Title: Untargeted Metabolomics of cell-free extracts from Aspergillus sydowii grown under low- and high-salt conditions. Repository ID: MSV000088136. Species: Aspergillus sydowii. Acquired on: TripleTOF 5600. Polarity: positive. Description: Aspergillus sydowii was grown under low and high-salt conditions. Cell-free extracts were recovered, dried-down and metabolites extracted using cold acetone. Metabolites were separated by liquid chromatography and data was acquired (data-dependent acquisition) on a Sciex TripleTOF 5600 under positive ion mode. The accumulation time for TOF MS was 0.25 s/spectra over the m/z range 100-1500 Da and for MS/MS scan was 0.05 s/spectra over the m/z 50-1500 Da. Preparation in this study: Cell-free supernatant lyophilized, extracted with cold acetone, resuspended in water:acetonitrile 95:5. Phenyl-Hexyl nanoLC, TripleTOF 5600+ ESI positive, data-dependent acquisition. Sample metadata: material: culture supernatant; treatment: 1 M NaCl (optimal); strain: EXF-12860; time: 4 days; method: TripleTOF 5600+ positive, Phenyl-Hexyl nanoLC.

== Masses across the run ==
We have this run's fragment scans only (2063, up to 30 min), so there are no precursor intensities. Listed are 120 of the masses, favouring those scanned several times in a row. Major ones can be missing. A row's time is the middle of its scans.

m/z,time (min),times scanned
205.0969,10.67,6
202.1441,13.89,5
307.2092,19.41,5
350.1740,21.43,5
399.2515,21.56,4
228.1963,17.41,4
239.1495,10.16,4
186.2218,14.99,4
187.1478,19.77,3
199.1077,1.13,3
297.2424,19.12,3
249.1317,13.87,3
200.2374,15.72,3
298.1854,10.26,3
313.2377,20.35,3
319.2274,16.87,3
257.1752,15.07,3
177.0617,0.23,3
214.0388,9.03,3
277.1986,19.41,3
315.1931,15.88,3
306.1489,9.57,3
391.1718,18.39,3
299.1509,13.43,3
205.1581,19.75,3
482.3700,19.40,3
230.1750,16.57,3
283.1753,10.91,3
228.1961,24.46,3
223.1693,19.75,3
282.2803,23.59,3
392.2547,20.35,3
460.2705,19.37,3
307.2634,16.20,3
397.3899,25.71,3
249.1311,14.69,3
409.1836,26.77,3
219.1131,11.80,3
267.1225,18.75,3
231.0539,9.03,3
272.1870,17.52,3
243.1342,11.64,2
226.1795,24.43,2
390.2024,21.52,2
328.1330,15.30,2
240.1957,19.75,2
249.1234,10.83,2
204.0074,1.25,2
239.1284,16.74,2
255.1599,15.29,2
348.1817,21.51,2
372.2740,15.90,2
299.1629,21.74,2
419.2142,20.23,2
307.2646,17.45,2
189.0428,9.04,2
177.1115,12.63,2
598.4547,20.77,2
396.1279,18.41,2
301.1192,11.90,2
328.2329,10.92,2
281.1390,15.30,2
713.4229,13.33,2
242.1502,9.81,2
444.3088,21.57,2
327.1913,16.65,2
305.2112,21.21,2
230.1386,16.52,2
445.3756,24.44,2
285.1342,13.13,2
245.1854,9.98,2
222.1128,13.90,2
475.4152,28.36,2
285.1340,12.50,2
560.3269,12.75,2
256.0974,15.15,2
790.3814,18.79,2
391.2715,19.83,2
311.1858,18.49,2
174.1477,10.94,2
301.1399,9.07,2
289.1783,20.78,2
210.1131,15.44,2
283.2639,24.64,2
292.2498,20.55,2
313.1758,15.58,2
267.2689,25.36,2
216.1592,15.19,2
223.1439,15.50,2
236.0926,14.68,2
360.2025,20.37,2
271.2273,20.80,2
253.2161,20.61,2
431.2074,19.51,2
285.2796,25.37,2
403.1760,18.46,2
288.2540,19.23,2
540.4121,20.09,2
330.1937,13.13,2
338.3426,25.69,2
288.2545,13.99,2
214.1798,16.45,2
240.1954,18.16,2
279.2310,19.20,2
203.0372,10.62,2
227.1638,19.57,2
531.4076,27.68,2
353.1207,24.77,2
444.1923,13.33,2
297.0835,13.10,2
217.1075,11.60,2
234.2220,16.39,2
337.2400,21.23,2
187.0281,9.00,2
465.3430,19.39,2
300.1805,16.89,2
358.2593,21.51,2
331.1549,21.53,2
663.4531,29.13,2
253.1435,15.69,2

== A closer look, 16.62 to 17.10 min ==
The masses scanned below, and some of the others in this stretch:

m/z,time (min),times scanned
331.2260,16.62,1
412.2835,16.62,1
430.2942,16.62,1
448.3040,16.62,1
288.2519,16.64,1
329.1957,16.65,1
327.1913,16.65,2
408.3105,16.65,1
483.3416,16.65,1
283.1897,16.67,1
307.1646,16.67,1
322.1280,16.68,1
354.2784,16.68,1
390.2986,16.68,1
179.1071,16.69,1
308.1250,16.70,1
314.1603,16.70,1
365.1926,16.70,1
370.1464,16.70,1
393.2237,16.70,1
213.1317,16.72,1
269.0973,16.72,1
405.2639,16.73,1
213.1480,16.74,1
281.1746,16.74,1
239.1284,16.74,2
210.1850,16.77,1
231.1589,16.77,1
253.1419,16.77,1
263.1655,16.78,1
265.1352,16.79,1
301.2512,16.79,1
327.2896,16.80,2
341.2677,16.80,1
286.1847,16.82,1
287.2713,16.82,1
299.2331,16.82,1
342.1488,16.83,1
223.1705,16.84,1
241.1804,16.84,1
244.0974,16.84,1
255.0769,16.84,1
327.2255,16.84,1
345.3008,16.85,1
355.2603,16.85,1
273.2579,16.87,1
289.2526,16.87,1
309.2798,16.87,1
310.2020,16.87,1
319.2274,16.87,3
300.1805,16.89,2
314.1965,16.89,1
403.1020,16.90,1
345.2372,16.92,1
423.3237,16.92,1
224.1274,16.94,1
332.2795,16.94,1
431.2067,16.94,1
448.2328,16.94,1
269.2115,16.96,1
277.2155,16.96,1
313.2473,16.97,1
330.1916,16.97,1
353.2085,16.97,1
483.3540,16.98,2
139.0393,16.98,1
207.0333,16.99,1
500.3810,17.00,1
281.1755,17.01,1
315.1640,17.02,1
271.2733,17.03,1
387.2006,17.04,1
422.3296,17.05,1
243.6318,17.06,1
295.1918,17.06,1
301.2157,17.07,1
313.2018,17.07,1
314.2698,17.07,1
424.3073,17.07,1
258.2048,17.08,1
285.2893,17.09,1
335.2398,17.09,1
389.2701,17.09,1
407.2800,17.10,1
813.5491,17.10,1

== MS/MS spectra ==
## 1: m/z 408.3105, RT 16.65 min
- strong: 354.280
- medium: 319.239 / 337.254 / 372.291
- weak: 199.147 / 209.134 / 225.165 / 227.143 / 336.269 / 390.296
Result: [M+H]+ of C24H41NO4; best candidate, uncertain: CC(CCC(N)=O)C1CCC2C3C(O)CC4CC(O)CCC4(C)C3CC(O)C12C. Class: Steroids and steroid derivatives.
Assigned peaks:
- m/z 337.254 C24H33O+
- m/z 354.280 C24H36NO+ (loss of 3 H2O)
- m/z 372.291 C24H38NO2+ (loss of 2 H2O)
Candidates for C24H41NO4 [M+H]+, with the chance of each:
- CC(CCC(N)=O)C1CCC2C3C(O)CC4CC(O)CCC4(C)C3CC(O)C12C: 0.56
- CC(CCC(=O)O)C1CCC2C3C(O)CC4CC(N)CCC4(C)C3CC(O)C12C: 0.06
- other: 0.38

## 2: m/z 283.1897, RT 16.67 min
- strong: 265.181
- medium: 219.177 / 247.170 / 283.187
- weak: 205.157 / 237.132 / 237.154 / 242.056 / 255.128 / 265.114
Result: Ion C16H27O4+, likely [M+H]+ of C16H26O4; structure open.
Assigned peaks:
- m/z 247.170 C16H23O2+ (loss of 2 H2O)
- m/z 265.181 C16H25O3+ (loss of H2O)
Candidates for C16H26O4 [M+H]+, with the chance of each:
- CC1CCC2C(C)C(C)OC3OC4(C)CCC1C32OO4: 0.19
- other: 0.81

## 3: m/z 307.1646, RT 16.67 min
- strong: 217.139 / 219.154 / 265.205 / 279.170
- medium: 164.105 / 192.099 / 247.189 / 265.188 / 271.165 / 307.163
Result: Tentative composition C16H23N2O4+. The call may need more than this one scan.

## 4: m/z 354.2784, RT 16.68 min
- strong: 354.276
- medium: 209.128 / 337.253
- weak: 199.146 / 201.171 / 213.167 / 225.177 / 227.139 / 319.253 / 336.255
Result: Ion formula C24H36NO+; adduct and structure open. A better scan would help confirm this.

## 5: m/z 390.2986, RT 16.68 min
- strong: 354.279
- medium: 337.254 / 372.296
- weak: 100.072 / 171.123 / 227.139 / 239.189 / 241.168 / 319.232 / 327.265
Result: Elutes with scan 1, and the two masses fit one molecule, C24H41NO4, as [M+H]+ there and [M+H-H2O]+ here. The ion is then C24H40NO3+.
Assigned peaks:
- m/z 337.254 C24H33O+ (loss of 2 H2O + NH3)
- m/z 354.279 C24H36NO+ (loss of 2 H2O)

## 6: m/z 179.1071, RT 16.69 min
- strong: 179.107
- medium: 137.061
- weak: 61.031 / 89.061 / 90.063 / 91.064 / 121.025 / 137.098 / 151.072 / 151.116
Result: Ion C11H15O2+, likely [M+H]+ of C11H14O2; structure open.

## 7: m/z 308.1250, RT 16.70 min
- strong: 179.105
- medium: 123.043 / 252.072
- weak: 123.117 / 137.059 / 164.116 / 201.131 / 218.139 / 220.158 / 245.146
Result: Formula candidates: C10H24NNaO6P+, score 0.17.

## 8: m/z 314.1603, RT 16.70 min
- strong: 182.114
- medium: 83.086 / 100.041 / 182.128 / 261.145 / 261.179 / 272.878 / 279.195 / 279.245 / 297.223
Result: Fragments with one fitting formula: 100.041 C4H6NO2+, 83.086 C6H11+.

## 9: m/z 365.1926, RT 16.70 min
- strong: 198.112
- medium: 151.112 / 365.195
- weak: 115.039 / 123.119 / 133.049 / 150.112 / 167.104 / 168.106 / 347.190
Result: Fragments with one fitting formula: 150.112 C6H16NO3+, 115.039 C5H7O3+.

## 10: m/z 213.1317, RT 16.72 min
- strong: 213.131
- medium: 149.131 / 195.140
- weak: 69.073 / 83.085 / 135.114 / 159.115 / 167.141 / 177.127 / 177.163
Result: Fragments with one fitting formula: 83.085 C6H11+.

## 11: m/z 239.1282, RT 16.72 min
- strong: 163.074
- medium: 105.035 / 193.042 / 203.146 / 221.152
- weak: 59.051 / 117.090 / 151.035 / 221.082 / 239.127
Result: Ion C13H19O4+, likely [M+H]+ of C13H18O4; structure open.

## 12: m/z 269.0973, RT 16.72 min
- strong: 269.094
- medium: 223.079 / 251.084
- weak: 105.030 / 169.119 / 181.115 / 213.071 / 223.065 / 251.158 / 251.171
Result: Formula candidates: C20H13O+, score 0.40.

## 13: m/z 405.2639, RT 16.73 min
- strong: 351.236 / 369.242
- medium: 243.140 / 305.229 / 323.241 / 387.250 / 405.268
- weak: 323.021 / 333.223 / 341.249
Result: Ion formula C24H37O5+; adduct and structure open. A better scan would help confirm this.

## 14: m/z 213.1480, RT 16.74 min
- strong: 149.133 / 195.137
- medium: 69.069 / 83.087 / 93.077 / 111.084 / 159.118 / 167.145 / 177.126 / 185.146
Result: Ion formula C12H21O3+; adduct and structure open.
Assigned peaks:
- m/z 69.069 C5H9+
- m/z 83.087 C6H11+
- m/z 149.133 C11H17+ (loss of CH2O2 + H2O)
- m/z 159.118 C12H15+ (loss of 3 H2O)
- m/z 195.137 C12H19O2+ (loss of H2O)

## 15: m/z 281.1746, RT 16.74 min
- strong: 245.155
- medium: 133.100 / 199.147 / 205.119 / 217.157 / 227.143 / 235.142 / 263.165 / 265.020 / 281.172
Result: Ion C16H25O4+, likely [M+H]+ of C16H24O4; structure open.
Assigned peaks:
- m/z 133.100 C10H13+
- m/z 227.143 C16H19O+ (loss of 3 H2O)
- m/z 245.155 C16H21O2+ (loss of 2 H2O)
- m/z 263.165 C16H23O3+ (loss of H2O)
Candidates for C16H24O4 [M+H]+, with the chance of each:
- CC1CCCC=CC2CC(O)CC2C(O)C=CC(=O)O1: 0.49
- other: 0.51

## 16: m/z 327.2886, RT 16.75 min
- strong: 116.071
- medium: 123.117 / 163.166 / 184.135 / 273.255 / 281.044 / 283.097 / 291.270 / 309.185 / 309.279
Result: Tentative composition C20H39O3+. Much of the strong signal is not assigned to this ion.

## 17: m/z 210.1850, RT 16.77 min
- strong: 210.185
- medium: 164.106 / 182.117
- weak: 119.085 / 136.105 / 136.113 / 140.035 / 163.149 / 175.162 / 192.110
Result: Tentative composition C13H24NO+. Another ion of the same compound would help confirm this.

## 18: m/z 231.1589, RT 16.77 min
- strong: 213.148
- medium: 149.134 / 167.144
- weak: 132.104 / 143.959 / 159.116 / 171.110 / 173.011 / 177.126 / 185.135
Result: Ion C12H23O4+, likely [M+H]+ of C12H22O4; structure open.
Assigned peaks:
- m/z 149.134 C11H17+
- m/z 159.116 C12H15+
- m/z 167.144 C11H19O+ (loss of CH2O2 + H2O)
- m/z 213.148 C12H21O3+ (loss of H2O)
Candidates for C12H22O4 [M+H]+, with the chance of each:
- Dodecanedioic acid, O=C(O)CCCCCCCCCCC(=O)O: 0.35
- other: 0.65

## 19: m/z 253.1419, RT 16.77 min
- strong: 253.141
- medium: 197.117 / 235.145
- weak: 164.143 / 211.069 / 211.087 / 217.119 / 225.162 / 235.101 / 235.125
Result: Appears at about the same time as scan 18, and together they fit one molecule, C12H22O4, as [M+H]+ there and [M+Na]+ here. So this ion is probably C12H22NaO4+.

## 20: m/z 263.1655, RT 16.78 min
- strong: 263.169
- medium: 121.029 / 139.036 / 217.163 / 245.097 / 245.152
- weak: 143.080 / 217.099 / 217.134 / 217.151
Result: Unassigned.

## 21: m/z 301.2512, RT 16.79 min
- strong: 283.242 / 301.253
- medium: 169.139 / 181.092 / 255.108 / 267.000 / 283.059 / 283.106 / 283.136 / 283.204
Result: Precursor loses H2O to 283.242.

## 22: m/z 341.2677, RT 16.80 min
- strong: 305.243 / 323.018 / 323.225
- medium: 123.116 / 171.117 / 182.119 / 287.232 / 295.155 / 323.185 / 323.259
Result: Precursor loses H2O to 323.259.

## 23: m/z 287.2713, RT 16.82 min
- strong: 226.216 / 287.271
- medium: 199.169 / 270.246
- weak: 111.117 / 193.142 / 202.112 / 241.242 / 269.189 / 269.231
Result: Ion C16H35N2O2+, likely [M+H]+ of C16H34N2O2; structure open. A better scan would help confirm this.
Assigned peaks:
- m/z 111.117 C8H15+
- m/z 199.169 C12H23O2+ (loss of C4H12N2)
- m/z 226.216 C14H28NO+ (loss of C2H7NO)
- m/z 287.271 C16H35N2O2+ (precursor)
Candidates for C16H34N2O2 [M+H]+, with the chance of each:
- N-[2-(2-hydroxyethylamino)ethyl]dodecanamide, CCCCCCCCCCCC(=O)NCCNCCO: 0.38
- other: 0.62

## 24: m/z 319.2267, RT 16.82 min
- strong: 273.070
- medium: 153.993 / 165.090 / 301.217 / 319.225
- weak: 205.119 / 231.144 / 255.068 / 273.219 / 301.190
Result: Tentative composition C20H31O3+. Much of the strong signal is not assigned to this ion.

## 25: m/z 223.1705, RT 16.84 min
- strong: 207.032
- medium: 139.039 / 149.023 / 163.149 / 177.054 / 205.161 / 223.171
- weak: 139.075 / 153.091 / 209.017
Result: Tentative composition C14H23O2+. A better scan would help confirm this.

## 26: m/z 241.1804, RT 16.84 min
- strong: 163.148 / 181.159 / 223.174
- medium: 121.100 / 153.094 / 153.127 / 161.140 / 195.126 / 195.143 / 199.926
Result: Ion C14H25O3+, likely [M+H]+ of C14H24O3; structure open.
Assigned peaks:
- m/z 121.100 C9H13+
- m/z 153.127 C10H17O+ (loss of C4H8O2)
- m/z 163.148 C12H19+ (loss of C2H6O3)
- m/z 181.159 C12H21O+ (loss of C2H4O2)

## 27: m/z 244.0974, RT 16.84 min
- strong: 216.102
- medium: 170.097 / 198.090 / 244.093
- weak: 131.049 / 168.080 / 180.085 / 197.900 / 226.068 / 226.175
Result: [M+H]+ of C14H13NO3; best candidate, uncertain: 2-(2-formylpyrrol-1-yl)-3-phenylpropanoic acid, O=Cc1cccn1C(Cc1ccccc1)C(=O)O.
Assigned peaks:
- m/z 168.080 C12H10N+ (loss of C2H4O3)
- m/z 170.097 C12H12N+ (loss of C2H2O3)
- m/z 198.090 C13H12NO+ (loss of CH2O2)
- m/z 216.102 C13H14NO2+ (loss of CO)
Candidates for C14H13NO3 [M+H]+, with the chance of each:
- 2-(2-formylpyrrol-1-yl)-3-phenylpropanoic acid, O=Cc1cccn1C(Cc1ccccc1)C(=O)O: 0.67
- O=C(O)C1=CCC2C(Cc3ccccc3)C(=O)N12: 0.04
- other: 0.29

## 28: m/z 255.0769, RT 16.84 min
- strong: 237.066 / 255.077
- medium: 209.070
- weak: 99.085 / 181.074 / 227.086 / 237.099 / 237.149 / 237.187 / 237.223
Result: Ion C14H11N2O3+, likely [M+H]+ of C14H10N2O3; structure open.
Assigned peaks:
- m/z 209.070 C13H9N2O+ (loss of CH2O2)
- m/z 237.066 C14H9N2O2+ (loss of H2O)
- m/z 255.077 C14H11N2O3+ (precursor)
Candidates for C14H10N2O3 [M+H]+, with the chance of each:
- 6-(hydroxymethyl)phenazine-1-carboxylic acid, O=C(O)c1cccc2nc3c(CO)cccc3nc12: 0.23
- other: 0.77

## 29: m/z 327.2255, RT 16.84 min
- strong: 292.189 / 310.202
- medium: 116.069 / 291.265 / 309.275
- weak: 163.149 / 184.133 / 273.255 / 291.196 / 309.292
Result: Tentative composition C17H31N2O4+. A better scan would help confirm this.
Assigned peaks:
- m/z 163.149 C12H19+
- m/z 184.133 C10H18NO2+
- m/z 310.202 C17H28NO4+ (loss of NH3)

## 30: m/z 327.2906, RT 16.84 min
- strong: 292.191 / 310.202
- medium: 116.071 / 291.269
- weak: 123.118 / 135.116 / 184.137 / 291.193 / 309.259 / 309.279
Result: Tentative composition C20H39O3+. Another ion of the same compound would help confirm this. Much of the strong signal is not assigned to this ion.

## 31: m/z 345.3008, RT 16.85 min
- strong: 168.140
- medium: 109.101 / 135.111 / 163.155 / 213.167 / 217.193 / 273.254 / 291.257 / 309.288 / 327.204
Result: Unknown.

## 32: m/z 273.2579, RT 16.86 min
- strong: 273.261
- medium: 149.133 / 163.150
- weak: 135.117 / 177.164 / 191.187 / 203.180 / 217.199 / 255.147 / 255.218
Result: Fragments with one fitting formula: 163.150 C12H19+, 149.133 C11H17+, 135.117 C10H15+.

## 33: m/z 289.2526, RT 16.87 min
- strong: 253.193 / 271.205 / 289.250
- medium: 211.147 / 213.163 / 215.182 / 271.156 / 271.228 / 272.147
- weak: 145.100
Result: Unassigned.

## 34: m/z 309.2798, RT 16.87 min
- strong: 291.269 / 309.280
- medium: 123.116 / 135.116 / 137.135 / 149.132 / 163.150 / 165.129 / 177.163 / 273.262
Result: Ion formula C20H37O2+; adduct and structure open.
Assigned peaks:
- m/z 123.116 C9H15+
- m/z 149.132 C11H17+
- m/z 177.163 C13H21+
- m/z 291.269 C20H35O+ (loss of H2O)
- m/z 309.280 C20H37O2+ (precursor)

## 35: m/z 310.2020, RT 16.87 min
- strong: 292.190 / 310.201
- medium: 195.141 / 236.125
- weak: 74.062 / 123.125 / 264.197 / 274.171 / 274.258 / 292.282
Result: Ion C17H28NO4+, likely [M+H]+ of C17H27NO4; structure open. A better scan would help confirm this.
Assigned peaks:
- m/z 264.197 C16H26NO2+ (loss of CH2O2)
- m/z 292.190 C17H26NO3+ (loss of H2O)
- m/z 310.201 C17H28NO4+ (precursor)

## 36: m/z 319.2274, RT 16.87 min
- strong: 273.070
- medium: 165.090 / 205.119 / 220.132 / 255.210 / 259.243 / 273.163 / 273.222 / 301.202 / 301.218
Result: Ion C20H31O3+, likely [M+H]+ of C20H30O3; structure open.

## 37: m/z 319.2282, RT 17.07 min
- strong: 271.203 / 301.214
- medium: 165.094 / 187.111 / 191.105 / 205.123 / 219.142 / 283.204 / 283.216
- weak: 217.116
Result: Ion formula C20H31O3+; adduct and structure open. A better scan would help confirm this.

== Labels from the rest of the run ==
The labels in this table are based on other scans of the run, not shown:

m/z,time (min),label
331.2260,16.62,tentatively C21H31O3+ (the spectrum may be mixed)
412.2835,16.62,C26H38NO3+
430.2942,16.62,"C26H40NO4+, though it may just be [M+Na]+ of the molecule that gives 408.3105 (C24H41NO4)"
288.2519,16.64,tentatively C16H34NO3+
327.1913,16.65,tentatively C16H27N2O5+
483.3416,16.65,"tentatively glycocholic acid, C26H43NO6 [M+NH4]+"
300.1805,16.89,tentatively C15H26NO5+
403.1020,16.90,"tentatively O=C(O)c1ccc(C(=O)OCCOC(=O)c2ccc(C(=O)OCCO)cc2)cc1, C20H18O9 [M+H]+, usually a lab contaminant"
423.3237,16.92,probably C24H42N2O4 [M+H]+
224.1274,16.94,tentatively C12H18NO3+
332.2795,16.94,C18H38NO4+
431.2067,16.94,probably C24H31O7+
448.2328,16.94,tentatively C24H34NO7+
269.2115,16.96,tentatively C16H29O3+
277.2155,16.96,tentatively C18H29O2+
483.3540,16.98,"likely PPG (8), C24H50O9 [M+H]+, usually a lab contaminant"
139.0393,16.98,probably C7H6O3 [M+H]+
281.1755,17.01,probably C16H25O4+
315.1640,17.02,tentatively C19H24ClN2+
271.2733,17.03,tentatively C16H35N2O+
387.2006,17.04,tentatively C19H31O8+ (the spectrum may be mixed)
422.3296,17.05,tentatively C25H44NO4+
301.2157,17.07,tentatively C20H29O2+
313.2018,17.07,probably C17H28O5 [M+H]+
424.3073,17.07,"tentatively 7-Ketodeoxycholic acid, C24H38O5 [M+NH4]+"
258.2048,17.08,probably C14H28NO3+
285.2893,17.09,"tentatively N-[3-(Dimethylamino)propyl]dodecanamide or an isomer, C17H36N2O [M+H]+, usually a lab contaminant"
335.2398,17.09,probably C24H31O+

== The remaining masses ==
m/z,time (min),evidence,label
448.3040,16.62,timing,probably [M+H-H2O]+ of the molecule that gives 483.3416 (tentatively glycocholic acid)
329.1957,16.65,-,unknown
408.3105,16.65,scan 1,"tentatively CC(CCC(N)=O)C1CCC2C3C(O)CC4CC(O)CCC4(C)C3CC(O)C12C, C24H41NO4 [M+H]+"
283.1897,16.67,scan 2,probably C16H26O4 [M+H]+
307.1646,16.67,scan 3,tentatively C16H23N2O4+
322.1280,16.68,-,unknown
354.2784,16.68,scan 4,probably C24H36NO+
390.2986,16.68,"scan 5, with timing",probably [M+H-H2O]+ of the molecule that gives 408.3105 (C24H41NO4)
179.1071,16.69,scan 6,probably C11H14O2 [M+H]+
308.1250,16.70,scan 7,unknown
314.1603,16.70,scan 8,unknown
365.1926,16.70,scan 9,unknown
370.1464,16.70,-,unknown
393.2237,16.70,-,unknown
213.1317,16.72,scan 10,unknown
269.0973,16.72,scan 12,unknown
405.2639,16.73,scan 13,probably C24H37O5+
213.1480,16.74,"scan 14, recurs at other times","C12H21O3+ (perhaps background, or a peak's tail)"
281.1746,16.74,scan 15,probably C16H24O4 [M+H]+
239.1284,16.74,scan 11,probably C13H18O4 [M+H]+
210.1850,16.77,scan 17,tentatively C13H24NO+
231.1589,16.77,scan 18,probably C12H22O4 [M+H]+
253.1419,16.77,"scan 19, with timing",probably [M+Na]+ of the molecule that gives 231.1589 (C12H22O4)
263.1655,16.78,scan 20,unknown
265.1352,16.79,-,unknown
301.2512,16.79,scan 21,unknown
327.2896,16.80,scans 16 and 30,tentatively C20H39O3+ (the spectrum may be mixed)
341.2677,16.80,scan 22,unknown
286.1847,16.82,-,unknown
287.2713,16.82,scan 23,probably C16H34N2O2 [M+H]+
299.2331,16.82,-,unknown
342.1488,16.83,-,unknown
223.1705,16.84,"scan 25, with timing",probably [M+H-H2O]+ of the molecule that gives 241.1804 (C14H24O3)
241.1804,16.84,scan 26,probably C14H24O3 [M+H]+
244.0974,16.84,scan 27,"tentatively 2-(2-formylpyrrol-1-yl)-3-phenylpropanoic acid, C14H13NO3 [M+H]+"
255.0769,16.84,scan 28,probably C14H10N2O3 [M+H]+
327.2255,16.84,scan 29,tentatively C17H31N2O4+
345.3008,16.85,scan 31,unknown
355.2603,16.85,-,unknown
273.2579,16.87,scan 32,unknown
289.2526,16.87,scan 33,unknown
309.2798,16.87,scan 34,C20H37O2+
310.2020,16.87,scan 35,probably C17H27NO4 [M+H]+
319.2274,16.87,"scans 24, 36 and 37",probably C20H30O3 [M+H]+
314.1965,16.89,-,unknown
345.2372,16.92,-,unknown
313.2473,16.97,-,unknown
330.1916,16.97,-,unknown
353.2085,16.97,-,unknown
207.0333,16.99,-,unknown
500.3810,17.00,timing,"probably [M+NH4]+ of the molecule that gives 483.3540 (likely PPG (8)), usually a lab contaminant"
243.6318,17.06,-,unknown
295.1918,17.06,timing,probably [M+H-H2O]+ of the molecule that gives 313.2018 (C17H28O5)
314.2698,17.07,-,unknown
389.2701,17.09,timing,probably [M+H-H2O]+ of the molecule that gives 424.3073 (tentatively 7-Ketodeoxycholic acid)
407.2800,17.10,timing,probably [M+H]+ of the molecule that gives 424.3073 (tentatively 7-Ketodeoxycholic acid)
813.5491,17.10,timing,probably [2M+H]+ of the molecule that gives 424.3073 (tentatively 7-Ketodeoxycholic acid)

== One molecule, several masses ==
- At 16.65 min, 2 masses probably come from one molecule, tentatively CC(CCC(N)=O)C1CCC2C3C(O)CC4CC(O)CCC4(C)C3CC(O)C12C (C24H41NO4): 408.3105 [M+H]+ and 390.2986 [M+H-H2O]+.
- At 16.65 min, 2 masses probably come from one molecule, tentatively glycocholic acid (C26H43NO6): 483.3416 [M+NH4]+ and 448.3040 [M+H-H2O]+.
- At 16.77 min, 2 masses probably come from one molecule, C12H22O4: 231.1589 [M+H]+ and 253.1419 [M+Na]+.
- At 16.84 min, 2 masses probably come from one molecule, C14H24O3: 241.1804 [M+H]+ and 223.1705 [M+H-H2O]+.
- At 16.98 min, 2 masses probably come from one molecule, likely PPG (8) (C24H50O9), usually a lab contaminant: 483.3540 [M+H]+ and 500.3810 [M+NH4]+.
- At 17.07 min, 2 masses probably come from one molecule, C17H28O5: 313.2018 [M+H]+ and 295.1918 [M+H-H2O]+.
- At 17.07 min, 4 masses probably come from one molecule, tentatively 7-Ketodeoxycholic acid (C24H38O5): 424.3073 [M+NH4]+, 407.2800 [M+H]+, 389.2701 [M+H-H2O]+ and 813.5491 [2M+H]+.